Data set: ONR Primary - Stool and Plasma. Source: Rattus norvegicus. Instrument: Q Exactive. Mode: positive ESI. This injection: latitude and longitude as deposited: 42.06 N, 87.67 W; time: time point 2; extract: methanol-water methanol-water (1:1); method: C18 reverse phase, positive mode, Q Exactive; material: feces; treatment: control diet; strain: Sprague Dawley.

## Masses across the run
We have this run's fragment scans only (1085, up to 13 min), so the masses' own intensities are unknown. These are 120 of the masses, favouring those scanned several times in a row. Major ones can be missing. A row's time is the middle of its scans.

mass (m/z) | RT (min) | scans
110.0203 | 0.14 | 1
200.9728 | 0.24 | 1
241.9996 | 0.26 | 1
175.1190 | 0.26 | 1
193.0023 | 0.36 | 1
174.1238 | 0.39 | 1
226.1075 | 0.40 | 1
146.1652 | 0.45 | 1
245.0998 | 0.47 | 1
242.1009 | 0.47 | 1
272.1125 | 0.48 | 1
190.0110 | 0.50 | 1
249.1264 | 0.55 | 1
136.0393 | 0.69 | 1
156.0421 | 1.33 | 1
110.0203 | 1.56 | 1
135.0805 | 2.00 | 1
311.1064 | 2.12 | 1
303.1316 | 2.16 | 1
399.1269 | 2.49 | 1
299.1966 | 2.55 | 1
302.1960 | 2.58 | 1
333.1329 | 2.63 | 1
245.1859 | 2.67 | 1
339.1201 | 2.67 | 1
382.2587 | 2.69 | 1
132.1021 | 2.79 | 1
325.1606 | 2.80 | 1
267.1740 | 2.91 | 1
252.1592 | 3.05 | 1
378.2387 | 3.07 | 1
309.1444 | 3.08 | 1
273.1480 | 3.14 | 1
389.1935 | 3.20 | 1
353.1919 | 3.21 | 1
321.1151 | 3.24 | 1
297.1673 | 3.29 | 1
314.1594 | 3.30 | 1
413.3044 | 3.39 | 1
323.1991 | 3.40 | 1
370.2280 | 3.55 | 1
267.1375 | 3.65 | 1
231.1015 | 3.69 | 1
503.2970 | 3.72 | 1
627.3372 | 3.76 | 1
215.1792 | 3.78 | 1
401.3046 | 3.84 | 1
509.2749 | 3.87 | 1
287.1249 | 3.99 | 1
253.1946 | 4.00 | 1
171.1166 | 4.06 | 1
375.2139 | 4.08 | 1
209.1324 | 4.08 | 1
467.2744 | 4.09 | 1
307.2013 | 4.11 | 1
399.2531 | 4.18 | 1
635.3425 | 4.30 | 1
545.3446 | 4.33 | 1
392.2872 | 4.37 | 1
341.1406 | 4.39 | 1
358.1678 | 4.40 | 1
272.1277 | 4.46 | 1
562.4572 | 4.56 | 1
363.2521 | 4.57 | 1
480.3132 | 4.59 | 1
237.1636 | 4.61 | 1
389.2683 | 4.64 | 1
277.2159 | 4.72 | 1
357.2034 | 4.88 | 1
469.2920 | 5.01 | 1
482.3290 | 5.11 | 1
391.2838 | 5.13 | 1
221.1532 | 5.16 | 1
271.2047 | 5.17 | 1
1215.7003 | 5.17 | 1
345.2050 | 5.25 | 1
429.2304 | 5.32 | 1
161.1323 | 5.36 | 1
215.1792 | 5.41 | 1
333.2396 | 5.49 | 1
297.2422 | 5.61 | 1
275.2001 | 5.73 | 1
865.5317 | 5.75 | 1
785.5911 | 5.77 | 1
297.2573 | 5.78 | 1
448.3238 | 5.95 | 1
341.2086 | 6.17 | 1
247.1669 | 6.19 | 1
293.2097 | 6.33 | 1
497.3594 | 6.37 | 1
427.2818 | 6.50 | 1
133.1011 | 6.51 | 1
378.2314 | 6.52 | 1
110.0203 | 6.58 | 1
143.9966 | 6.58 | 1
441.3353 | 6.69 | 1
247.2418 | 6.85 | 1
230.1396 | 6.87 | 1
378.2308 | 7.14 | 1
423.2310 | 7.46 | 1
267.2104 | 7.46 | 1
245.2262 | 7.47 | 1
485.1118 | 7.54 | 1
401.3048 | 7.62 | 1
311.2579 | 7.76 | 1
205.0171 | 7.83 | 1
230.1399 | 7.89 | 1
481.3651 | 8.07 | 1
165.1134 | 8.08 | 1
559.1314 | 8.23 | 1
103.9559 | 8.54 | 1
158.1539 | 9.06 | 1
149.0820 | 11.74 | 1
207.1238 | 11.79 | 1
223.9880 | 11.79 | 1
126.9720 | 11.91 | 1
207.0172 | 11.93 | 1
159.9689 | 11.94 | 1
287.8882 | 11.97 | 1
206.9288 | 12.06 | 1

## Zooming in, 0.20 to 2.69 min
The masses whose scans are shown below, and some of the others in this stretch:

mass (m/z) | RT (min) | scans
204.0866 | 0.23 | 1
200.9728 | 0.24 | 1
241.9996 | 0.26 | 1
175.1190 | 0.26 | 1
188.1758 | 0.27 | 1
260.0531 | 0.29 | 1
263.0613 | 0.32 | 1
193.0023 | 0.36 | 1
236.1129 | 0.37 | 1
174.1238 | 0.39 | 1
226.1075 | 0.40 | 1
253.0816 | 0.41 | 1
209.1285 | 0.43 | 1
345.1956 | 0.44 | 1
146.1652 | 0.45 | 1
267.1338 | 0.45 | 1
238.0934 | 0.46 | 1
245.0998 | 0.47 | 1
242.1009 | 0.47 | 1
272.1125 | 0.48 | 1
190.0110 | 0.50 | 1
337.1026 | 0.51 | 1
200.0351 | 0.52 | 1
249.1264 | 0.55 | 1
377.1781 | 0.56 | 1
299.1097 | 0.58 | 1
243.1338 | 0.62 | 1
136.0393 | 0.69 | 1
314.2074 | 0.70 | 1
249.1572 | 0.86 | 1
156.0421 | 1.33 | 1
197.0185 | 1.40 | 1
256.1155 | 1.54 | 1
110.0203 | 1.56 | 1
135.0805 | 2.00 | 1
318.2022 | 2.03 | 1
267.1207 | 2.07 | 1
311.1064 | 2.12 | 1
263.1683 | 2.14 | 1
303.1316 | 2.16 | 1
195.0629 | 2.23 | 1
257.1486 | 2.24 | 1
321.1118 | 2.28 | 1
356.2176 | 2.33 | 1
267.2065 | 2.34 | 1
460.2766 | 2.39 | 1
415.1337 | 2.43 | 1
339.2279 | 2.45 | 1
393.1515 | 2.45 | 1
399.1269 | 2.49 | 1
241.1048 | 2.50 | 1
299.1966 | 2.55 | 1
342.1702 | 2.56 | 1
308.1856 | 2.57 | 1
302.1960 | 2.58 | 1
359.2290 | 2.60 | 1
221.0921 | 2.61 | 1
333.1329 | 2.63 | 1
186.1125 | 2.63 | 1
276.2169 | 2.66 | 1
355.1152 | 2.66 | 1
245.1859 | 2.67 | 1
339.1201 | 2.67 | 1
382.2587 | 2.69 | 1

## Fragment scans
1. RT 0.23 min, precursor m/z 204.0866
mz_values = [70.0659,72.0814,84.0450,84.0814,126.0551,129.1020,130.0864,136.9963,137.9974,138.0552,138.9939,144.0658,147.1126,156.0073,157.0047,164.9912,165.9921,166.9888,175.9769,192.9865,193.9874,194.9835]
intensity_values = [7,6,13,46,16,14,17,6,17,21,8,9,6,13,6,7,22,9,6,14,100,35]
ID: Tentative composition C8H14NO5+. Some main peaks are unassigned, so the spectrum may be mixed.

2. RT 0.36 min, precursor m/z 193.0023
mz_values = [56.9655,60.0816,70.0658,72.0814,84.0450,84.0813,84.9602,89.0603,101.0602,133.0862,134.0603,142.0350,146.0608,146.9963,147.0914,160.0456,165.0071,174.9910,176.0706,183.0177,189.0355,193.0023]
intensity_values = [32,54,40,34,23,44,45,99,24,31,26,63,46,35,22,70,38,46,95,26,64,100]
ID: Likely calcium adduct ion: CaC4H9O6+. A better scan would help confirm this.

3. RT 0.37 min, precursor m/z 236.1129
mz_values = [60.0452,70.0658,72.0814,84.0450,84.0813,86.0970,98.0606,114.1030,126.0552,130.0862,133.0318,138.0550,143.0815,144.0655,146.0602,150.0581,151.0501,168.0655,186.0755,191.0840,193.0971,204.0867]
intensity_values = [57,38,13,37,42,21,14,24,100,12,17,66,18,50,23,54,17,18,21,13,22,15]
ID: [M+H]+ of C9H17NO6; a weak lead is Methyl 2-acetamido-2-deoxy-glucopyranoside, COC1OC(CO)C(O)C(O)C1NC(C)=O or something close to it. Class: Organooxygen compounds.
Candidates for C9H17NO6 [M+H]+, with the chance of each: Methyl 2-acetamido-2-deoxy-glucopyranoside, COC1OC(CO)C(O)C(O)C1NC(C)=O (0.20) | COC1C(O)C(CO)OC(O)C1NC(C)=O (0.03) | none of these (0.77)
Annotated peaks: m/z 60.0452 C2H6NO+ | m/z 70.0658 C4H8N+ | m/z 72.0814 C4H10N+ | m/z 84.0450 C4H6NO+ | m/z 84.0813 C5H10N+ | m/z 86.0970 C5H12N+ | m/z 98.0606 C5H8NO+ | m/z 126.0552 C6H8NO2+ | m/z 130.0862 C6H12NO2+ | m/z 138.0550 C7H8NO2+ | m/z 144.0655 C6H10NO3+ (loss of C3H8O3) | m/z 146.0602 C9H8NO+ | m/z 168.0655 C8H10NO3+ | m/z 186.0755 C8H12NO4+ | m/z 204.0867 C8H14NO5+ (loss of CH4O)

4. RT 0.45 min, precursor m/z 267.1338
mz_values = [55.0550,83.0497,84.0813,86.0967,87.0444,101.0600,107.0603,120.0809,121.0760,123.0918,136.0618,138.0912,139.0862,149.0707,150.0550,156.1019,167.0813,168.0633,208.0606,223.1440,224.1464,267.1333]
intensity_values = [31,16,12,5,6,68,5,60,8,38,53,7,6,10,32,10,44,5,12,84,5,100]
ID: Tentative composition C13H19N2O4+. A better scan would help confirm this.
Annotated peaks: m/z 55.0550 C4H7+ | m/z 83.0497 C5H7O+ | m/z 84.0813 C5H10N+ | m/z 86.0967 C5H12N+ | m/z 87.0444 C4H7O2+ | m/z 101.0600 C5H9O2+ | m/z 107.0603 C6H7N2+ | m/z 120.0809 C8H10N+ | m/z 121.0760 C7H9N2+ | m/z 123.0918 C7H11N2+ | m/z 138.0912 C8H12NO+ | m/z 139.0862 C7H11N2O+ | m/z 149.0707 C8H9N2O+ | m/z 150.0550 C8H8NO2+ | m/z 156.1019 C8H14NO2+ | m/z 167.0813 C8H11N2O2+ | m/z 208.0606 C10H10NO4+ (loss of C3H9N) | m/z 223.1440 C12H19N2O2+ (loss of CO2) | m/z 267.1333 precursor

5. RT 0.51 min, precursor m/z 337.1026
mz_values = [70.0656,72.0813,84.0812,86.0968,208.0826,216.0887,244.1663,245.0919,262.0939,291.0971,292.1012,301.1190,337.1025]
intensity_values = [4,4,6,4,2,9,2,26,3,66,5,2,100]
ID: Tentative composition C15H17N2O7+.
Annotated peaks: m/z 70.0656 C4H8N+ | m/z 72.0813 C4H10N+ | m/z 84.0812 C5H10N+ | m/z 86.0968 C5H12N+ | m/z 216.0887 C12H12N2O2+• | m/z 245.0919 C13H13N2O3+ (loss of C2H4O4) | m/z 291.0971 C14H15N2O5+ (loss of CH2O2) | m/z 337.1025 precursor

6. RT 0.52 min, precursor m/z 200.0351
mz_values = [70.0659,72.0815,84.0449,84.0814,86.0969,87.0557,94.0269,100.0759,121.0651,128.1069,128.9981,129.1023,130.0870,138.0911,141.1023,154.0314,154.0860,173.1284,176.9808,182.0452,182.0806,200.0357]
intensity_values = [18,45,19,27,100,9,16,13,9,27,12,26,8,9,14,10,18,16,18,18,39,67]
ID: Small ions: 121.0651 C8H9O+. Formula: undetermined. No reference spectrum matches.

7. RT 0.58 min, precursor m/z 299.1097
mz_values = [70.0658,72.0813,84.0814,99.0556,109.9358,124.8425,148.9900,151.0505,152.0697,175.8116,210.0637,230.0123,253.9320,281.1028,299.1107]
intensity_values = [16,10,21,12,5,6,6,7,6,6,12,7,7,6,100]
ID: Tentative formulas, best first: C10H15N6O5+, score 0.85. Top candidate: [M+H]+ of C10H14N6O5. If C10H15N6O5+: assigned product ions: 151.0505 C7H7N2O2+, 99.0556 C4H7N2O+, 84.0814 C5H10N+, 72.0813 C4H10N+, 70.0658 C4H8N+. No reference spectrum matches.

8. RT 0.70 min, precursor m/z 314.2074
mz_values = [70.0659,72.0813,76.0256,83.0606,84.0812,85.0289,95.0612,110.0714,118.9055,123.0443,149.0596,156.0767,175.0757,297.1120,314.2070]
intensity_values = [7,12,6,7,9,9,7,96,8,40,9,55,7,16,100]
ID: Tentative composition C15H28N3O4+. Another ion of the same compound would help confirm this.
Annotated peaks: m/z 70.0659 C4H8N+ | m/z 72.0813 C4H10N+ | m/z 83.0606 C4H7N2+ | m/z 84.0812 C5H10N+ | m/z 85.0289 C4H5O2+ | m/z 95.0612 C5H7N2+ | m/z 110.0714 C5H8N3+ | m/z 123.0443 C7H7O2+ | m/z 149.0596 C9H9O2+ | m/z 156.0767 C6H10N3O2+ | m/z 314.2070 precursor

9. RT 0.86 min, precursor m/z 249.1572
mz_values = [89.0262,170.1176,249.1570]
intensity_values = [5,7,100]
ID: Likely formula C12H22N2O2 ([M+Na]+, ion C12H22N2NaO2+). Another ion of the same compound would help confirm this.
Annotated peaks: m/z 170.1176 C9H16NO2+ (loss of C3H6NNa) | m/z 249.1570 precursor

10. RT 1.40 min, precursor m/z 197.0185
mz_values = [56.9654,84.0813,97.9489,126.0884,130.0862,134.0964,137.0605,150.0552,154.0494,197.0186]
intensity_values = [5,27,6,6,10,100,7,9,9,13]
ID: Formula: undetermined. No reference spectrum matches.

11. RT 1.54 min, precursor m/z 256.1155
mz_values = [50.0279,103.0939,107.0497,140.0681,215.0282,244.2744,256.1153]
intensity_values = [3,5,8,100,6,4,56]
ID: Tentative composition C10H19NNaO5+. A better scan would help confirm this.
Annotated peaks: m/z 107.0497 C7H7O+ | m/z 140.0681 C5H11NNaO2+ | m/z 256.1153 precursor

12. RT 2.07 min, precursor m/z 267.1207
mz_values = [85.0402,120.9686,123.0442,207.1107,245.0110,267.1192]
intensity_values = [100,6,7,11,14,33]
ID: Small ions: 85.0402 C3H5N2O+. Formula: undetermined. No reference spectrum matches.

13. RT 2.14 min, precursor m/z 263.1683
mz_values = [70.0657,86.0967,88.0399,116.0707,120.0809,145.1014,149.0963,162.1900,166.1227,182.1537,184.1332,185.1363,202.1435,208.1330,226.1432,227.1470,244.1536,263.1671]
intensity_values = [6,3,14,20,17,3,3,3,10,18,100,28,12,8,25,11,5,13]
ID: Likely formula C12H23NO5 ([M+H]+, ion C12H24NO5+). The selected precursor is its M+1 isotope peak.

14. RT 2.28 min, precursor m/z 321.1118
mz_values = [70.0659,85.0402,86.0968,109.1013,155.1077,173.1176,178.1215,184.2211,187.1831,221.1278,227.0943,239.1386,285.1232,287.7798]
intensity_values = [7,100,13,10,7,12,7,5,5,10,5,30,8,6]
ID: Small ions: 173.1176 C9H17O3+, 109.1013 C8H13+, 86.0968 C5H12N+, 85.0402 C3H5N2O+. Tentative formulas, best first: C12H21N2O6S+, score 0.11. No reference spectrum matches.

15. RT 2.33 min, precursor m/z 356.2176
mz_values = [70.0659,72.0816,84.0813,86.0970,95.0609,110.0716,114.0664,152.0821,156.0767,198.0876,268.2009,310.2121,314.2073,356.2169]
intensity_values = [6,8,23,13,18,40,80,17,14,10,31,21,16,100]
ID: Likely N(alpha)-acetyl-N(tele)-(1,4-dihydroxynonan-3-yl)-histidine, CCCCCC(O)C(CCO)n1cnc(CC(NC(C)=O)C(=O)O)c1 (C17H29N3O5, [M+H]+). Class: Carboxylic acids and derivatives.
Candidates for C17H29N3O5 [M+H]+, with the chance of each: N(alpha)-acetyl-N(tele)-(1,4-dihydroxynonan-3-yl)-histidine, CCCCCC(O)C(CCO)n1cnc(CC(NC(C)=O)C(=O)O)c1 (0.75) | none of these (0.25)
Annotated peaks: m/z 70.0659 C4H8N+ | m/z 72.0816 C4H10N+ | m/z 84.0813 C5H10N+ | m/z 86.0970 C5H12N+ | m/z 95.0609 C5H7N2+ | m/z 110.0716 C5H8N3+ histidine immonium | m/z 114.0664 C4H8N3O+ | m/z 152.0821 C7H10N3O+ | m/z 156.0767 C6H10N3O2+ | m/z 198.0876 C8H12N3O3+ (piece *n1cnc(CC(NC(C)=O)C(=O)O)c1) | m/z 310.2121 C16H28N3O3+ (loss of CH2O2) | m/z 314.2073 C15H28N3O4+ (loss of C2H2O) | m/z 356.2169 precursor

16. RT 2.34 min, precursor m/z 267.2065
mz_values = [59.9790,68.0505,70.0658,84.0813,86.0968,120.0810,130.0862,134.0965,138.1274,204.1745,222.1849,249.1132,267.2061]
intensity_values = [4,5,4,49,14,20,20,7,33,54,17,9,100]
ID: [M+H]+ of C15H26N2O2; best candidate, uncertain: 2-amino-6-(2-pentylpyrrol-1-yl)hexanoic acid, CCCCCc1cccn1CCCCC(N)C(=O)O. Class: Carboxylic acids and derivatives.
Candidates for C15H26N2O2 [M+H]+, with the chance of each: 2-amino-6-(2-pentylpyrrol-1-yl)hexanoic acid, CCCCCc1cccn1CCCCC(N)C(=O)O (0.62) | CCCC=CCC=CC=NCCCCC(N)C(=O)O (in silico) (0.03) | none of these (0.35)
Annotated peaks: m/z 68.0505 C4H6N+ | m/z 70.0658 C4H8N+ | m/z 84.0813 C5H10N+ | m/z 86.0968 C5H12N+ | m/z 120.0810 C8H10N+ | m/z 130.0862 C6H12NO2+ | m/z 134.0965 C9H12N+ | m/z 138.1274 C9H16N+ | m/z 204.1745 C14H22N+ (loss of CH5NO2) | m/z 222.1849 C14H24NO+ (loss of CH3NO) | m/z 267.2061 precursor

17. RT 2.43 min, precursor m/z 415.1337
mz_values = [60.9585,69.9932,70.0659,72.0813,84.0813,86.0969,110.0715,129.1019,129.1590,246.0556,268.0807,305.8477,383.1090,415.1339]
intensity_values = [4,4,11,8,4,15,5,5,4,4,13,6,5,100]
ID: [M+Na]+ of C16H20N6O6; best candidate, uncertain: COC(=O)NC(C(=O)OC)C(O)Cc1c(C)nc2n(C)c3nc[nH]c3c(=O)n12. Class: Carboxylic acids and derivatives. Another ion of the same compound would help confirm this.
Annotated peaks: m/z 69.9932 C2NO2+ | m/z 70.0659 C4H8N+ | m/z 72.0813 C4H10N+ | m/z 84.0813 C5H10N+ | m/z 86.0969 C5H12N+ | m/z 110.0715 C5H8N3+ | m/z 129.1019 C6H13N2O+ | m/z 268.0807 C11H11N5NaO2+ | m/z 383.1090 C15H16N6NaO5+ (loss of CH4O) | m/z 415.1339 precursor

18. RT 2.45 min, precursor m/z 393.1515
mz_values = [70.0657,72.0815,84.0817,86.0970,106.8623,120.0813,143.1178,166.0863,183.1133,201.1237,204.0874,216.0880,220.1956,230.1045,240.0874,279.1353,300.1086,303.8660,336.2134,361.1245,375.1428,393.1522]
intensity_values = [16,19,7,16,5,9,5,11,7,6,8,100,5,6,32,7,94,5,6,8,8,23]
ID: Comes out with scan 17, and the two masses fit one molecule, C16H20N6O6, as [M+Na]+ there and [M+H]+ here. [M+H]+ of C16H20N6O6; best candidate, uncertain: COC(=O)NC(C(=O)OC)C(O)Cc1c(C)nc2n(C)c3nc[nH]c3c(=O)n12. Class: Carboxylic acids and derivatives.
Candidates for C16H20N6O6 [M+H]+, with the chance of each: COC(=O)NC(C(=O)OC)C(O)Cc1c(C)nc2n(C)c3nc[nH]c3c(=O)n12 (0.64) | none of these (0.36)
Annotated peaks: m/z 70.0657 C4H8N+ | m/z 72.0815 C4H10N+ | m/z 84.0817 C5H10N+ | m/z 86.0970 C5H12N+ | m/z 120.0813 C8H10N+ | m/z 143.1178 C7H15N2O+ | m/z 166.0863 C9H12NO2+ | m/z 183.1133 C9H15N2O2+ | m/z 201.1237 C9H17N2O3+ | m/z 216.0880 C10H10N5O+ | m/z 230.1045 C11H12N5O+ | m/z 279.1353 C15H15N6+ | m/z 300.1086 C14H14N5O3+ (loss of C2H7NO3) | m/z 375.1428 C16H19N6O5+ (loss of H2O) | m/z 393.1522 precursor

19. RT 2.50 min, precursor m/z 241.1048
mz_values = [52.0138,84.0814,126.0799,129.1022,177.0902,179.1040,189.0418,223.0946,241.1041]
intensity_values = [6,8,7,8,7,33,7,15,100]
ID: Mass differences fit H2O to 223.0946, CH2O2 + H2O to 177.0902. Small ions: 129.1022 C6H13N2O+, 84.0814 C5H10N+. Commonly read as 84.0814 (lysine or pipecolate immonium), though other structures fit. Tentative formulas, best first: C8H13N6O3+, score 0.33. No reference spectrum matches.

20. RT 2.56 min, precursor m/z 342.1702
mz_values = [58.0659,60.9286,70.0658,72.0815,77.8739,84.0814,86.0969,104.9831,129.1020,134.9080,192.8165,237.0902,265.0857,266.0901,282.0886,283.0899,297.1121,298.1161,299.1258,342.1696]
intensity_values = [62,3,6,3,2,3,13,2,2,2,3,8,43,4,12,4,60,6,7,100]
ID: Ion formula C20H24NO4+; adduct and structure open. Class: Aporphines.
Annotated peaks: m/z 58.0659 C3H8N+ | m/z 70.0658 C4H8N+ | m/z 72.0815 C4H10N+ | m/z 84.0814 C5H10N+ | m/z 86.0969 C5H12N+ | m/z 265.0857 C17H13O3+ | m/z 282.0886 C17H14O4+• | m/z 297.1121 C18H17O4+ (loss of C2H7N) | m/z 342.1696 precursor

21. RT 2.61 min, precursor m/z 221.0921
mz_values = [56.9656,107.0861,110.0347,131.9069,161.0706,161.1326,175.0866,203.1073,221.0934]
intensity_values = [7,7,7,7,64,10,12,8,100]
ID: Tentative composition C11H13N2O3+.
Candidates for C11H12N2O3 [M+H]+, with the chance of each: 3-(6-methoxy-1H-benzimidazol-2-yl)propanoic acid, COc1ccc2nc(CCC(=O)O)[nH]c2c1 (0.13) | none of these (0.87)
Annotated peaks: m/z 107.0861 C8H11+ | m/z 161.0706 C9H9N2O+ (loss of C2H4O2) | m/z 175.0866 C10H11N2O+ (loss of CH2O2) | m/z 221.0934 precursor

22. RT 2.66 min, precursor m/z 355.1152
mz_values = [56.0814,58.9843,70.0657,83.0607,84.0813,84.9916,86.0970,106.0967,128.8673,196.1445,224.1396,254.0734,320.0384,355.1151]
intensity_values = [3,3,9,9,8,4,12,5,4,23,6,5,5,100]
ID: Small ions: 86.0970 C5H12N+, 84.0813 C5H10N+, 83.0607 C4H7N2+, 70.0657 C4H8N+. Commonly read as 86.0970 (leucine or isoleucine immonium), 84.0813 (lysine or pipecolate immonium), 70.0657 (proline immonium), though other structures fit. Formula: undetermined. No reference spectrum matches.

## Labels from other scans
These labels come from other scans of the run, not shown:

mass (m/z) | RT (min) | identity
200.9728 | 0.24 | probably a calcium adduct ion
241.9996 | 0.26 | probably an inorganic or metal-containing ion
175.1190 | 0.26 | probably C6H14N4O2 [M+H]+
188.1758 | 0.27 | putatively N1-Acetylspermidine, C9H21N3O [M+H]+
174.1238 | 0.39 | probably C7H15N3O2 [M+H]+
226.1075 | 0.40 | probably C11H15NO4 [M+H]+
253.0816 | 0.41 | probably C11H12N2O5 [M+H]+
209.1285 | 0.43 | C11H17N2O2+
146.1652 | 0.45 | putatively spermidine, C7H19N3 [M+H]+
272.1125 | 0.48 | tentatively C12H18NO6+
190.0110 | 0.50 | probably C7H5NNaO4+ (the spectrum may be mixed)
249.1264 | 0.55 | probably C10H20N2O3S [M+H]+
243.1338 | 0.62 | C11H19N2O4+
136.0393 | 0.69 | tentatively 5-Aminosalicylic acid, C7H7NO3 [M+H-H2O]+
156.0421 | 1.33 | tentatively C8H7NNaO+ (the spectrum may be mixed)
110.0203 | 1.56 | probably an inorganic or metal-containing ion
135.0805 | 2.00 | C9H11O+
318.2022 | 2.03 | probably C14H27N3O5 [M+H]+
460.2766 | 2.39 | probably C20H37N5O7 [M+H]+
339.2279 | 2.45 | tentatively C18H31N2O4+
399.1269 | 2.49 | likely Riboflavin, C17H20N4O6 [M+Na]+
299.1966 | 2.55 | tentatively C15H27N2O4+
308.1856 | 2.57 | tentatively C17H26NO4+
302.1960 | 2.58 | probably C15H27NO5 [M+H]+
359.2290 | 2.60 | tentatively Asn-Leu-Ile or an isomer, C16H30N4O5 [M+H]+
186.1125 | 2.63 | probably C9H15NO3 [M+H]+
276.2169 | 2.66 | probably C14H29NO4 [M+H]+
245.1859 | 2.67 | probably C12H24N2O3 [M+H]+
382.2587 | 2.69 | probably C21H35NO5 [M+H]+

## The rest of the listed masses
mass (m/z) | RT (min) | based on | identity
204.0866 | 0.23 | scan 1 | tentatively C8H14NO5+ (the spectrum may be mixed)
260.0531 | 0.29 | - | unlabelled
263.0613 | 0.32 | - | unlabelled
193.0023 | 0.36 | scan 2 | probably a calcium adduct ion
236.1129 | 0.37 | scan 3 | tentatively Methyl 2-acetamido-2-deoxy-glucopyranoside or an isomer, C9H17NO6 [M+H]+
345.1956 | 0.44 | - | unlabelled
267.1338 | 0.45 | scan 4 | tentatively C13H19N2O4+
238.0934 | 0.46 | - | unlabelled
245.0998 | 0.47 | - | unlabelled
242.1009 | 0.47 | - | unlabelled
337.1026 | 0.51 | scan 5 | tentatively C15H17N2O7+
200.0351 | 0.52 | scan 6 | unlabelled
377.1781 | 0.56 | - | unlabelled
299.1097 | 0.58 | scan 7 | unlabelled
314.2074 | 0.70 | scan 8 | tentatively C15H28N3O4+
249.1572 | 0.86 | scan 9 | probably C12H22N2O2 [M+Na]+
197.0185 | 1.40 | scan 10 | unlabelled
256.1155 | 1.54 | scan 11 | tentatively C10H19NNaO5+
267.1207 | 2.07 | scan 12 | unlabelled
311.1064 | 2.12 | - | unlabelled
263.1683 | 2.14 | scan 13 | perhaps an isotope peak of C12H24NO5+
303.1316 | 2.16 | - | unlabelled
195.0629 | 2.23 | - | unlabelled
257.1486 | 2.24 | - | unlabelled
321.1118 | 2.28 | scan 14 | unlabelled
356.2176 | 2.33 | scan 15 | likely N(alpha)-acetyl-N(tele)-(1,4-dihydroxynonan-3-yl)-histidine, C17H29N3O5 [M+H]+
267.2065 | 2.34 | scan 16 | tentatively 2-amino-6-(2-pentylpyrrol-1-yl)hexanoic acid, C15H26N2O2 [M+H]+
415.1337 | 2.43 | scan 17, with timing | probably [M+Na]+ of the molecule that gives 393.1515 (C16H20N6O6)
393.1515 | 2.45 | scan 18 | tentatively COC(=O)NC(C(=O)OC)C(O)Cc1c(C)nc2n(C)c3nc[nH]c3c(=O)n12, C16H20N6O6 [M+H]+
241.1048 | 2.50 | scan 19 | unlabelled
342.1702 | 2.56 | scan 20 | C20H24NO4+
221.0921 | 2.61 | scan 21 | tentatively C11H13N2O3+
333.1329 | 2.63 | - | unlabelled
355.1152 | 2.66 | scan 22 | unlabelled
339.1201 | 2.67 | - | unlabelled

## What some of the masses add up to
- At 2.45 min, 2 masses probably come from one molecule, tentatively COC(=O)NC(C(=O)OC)C(O)Cc1c(C)nc2n(C)c3nc[nH]c3c(=O)n12 (C16H20N6O6): 393.1515 [M+H]+ and 415.1337 [M+Na]+.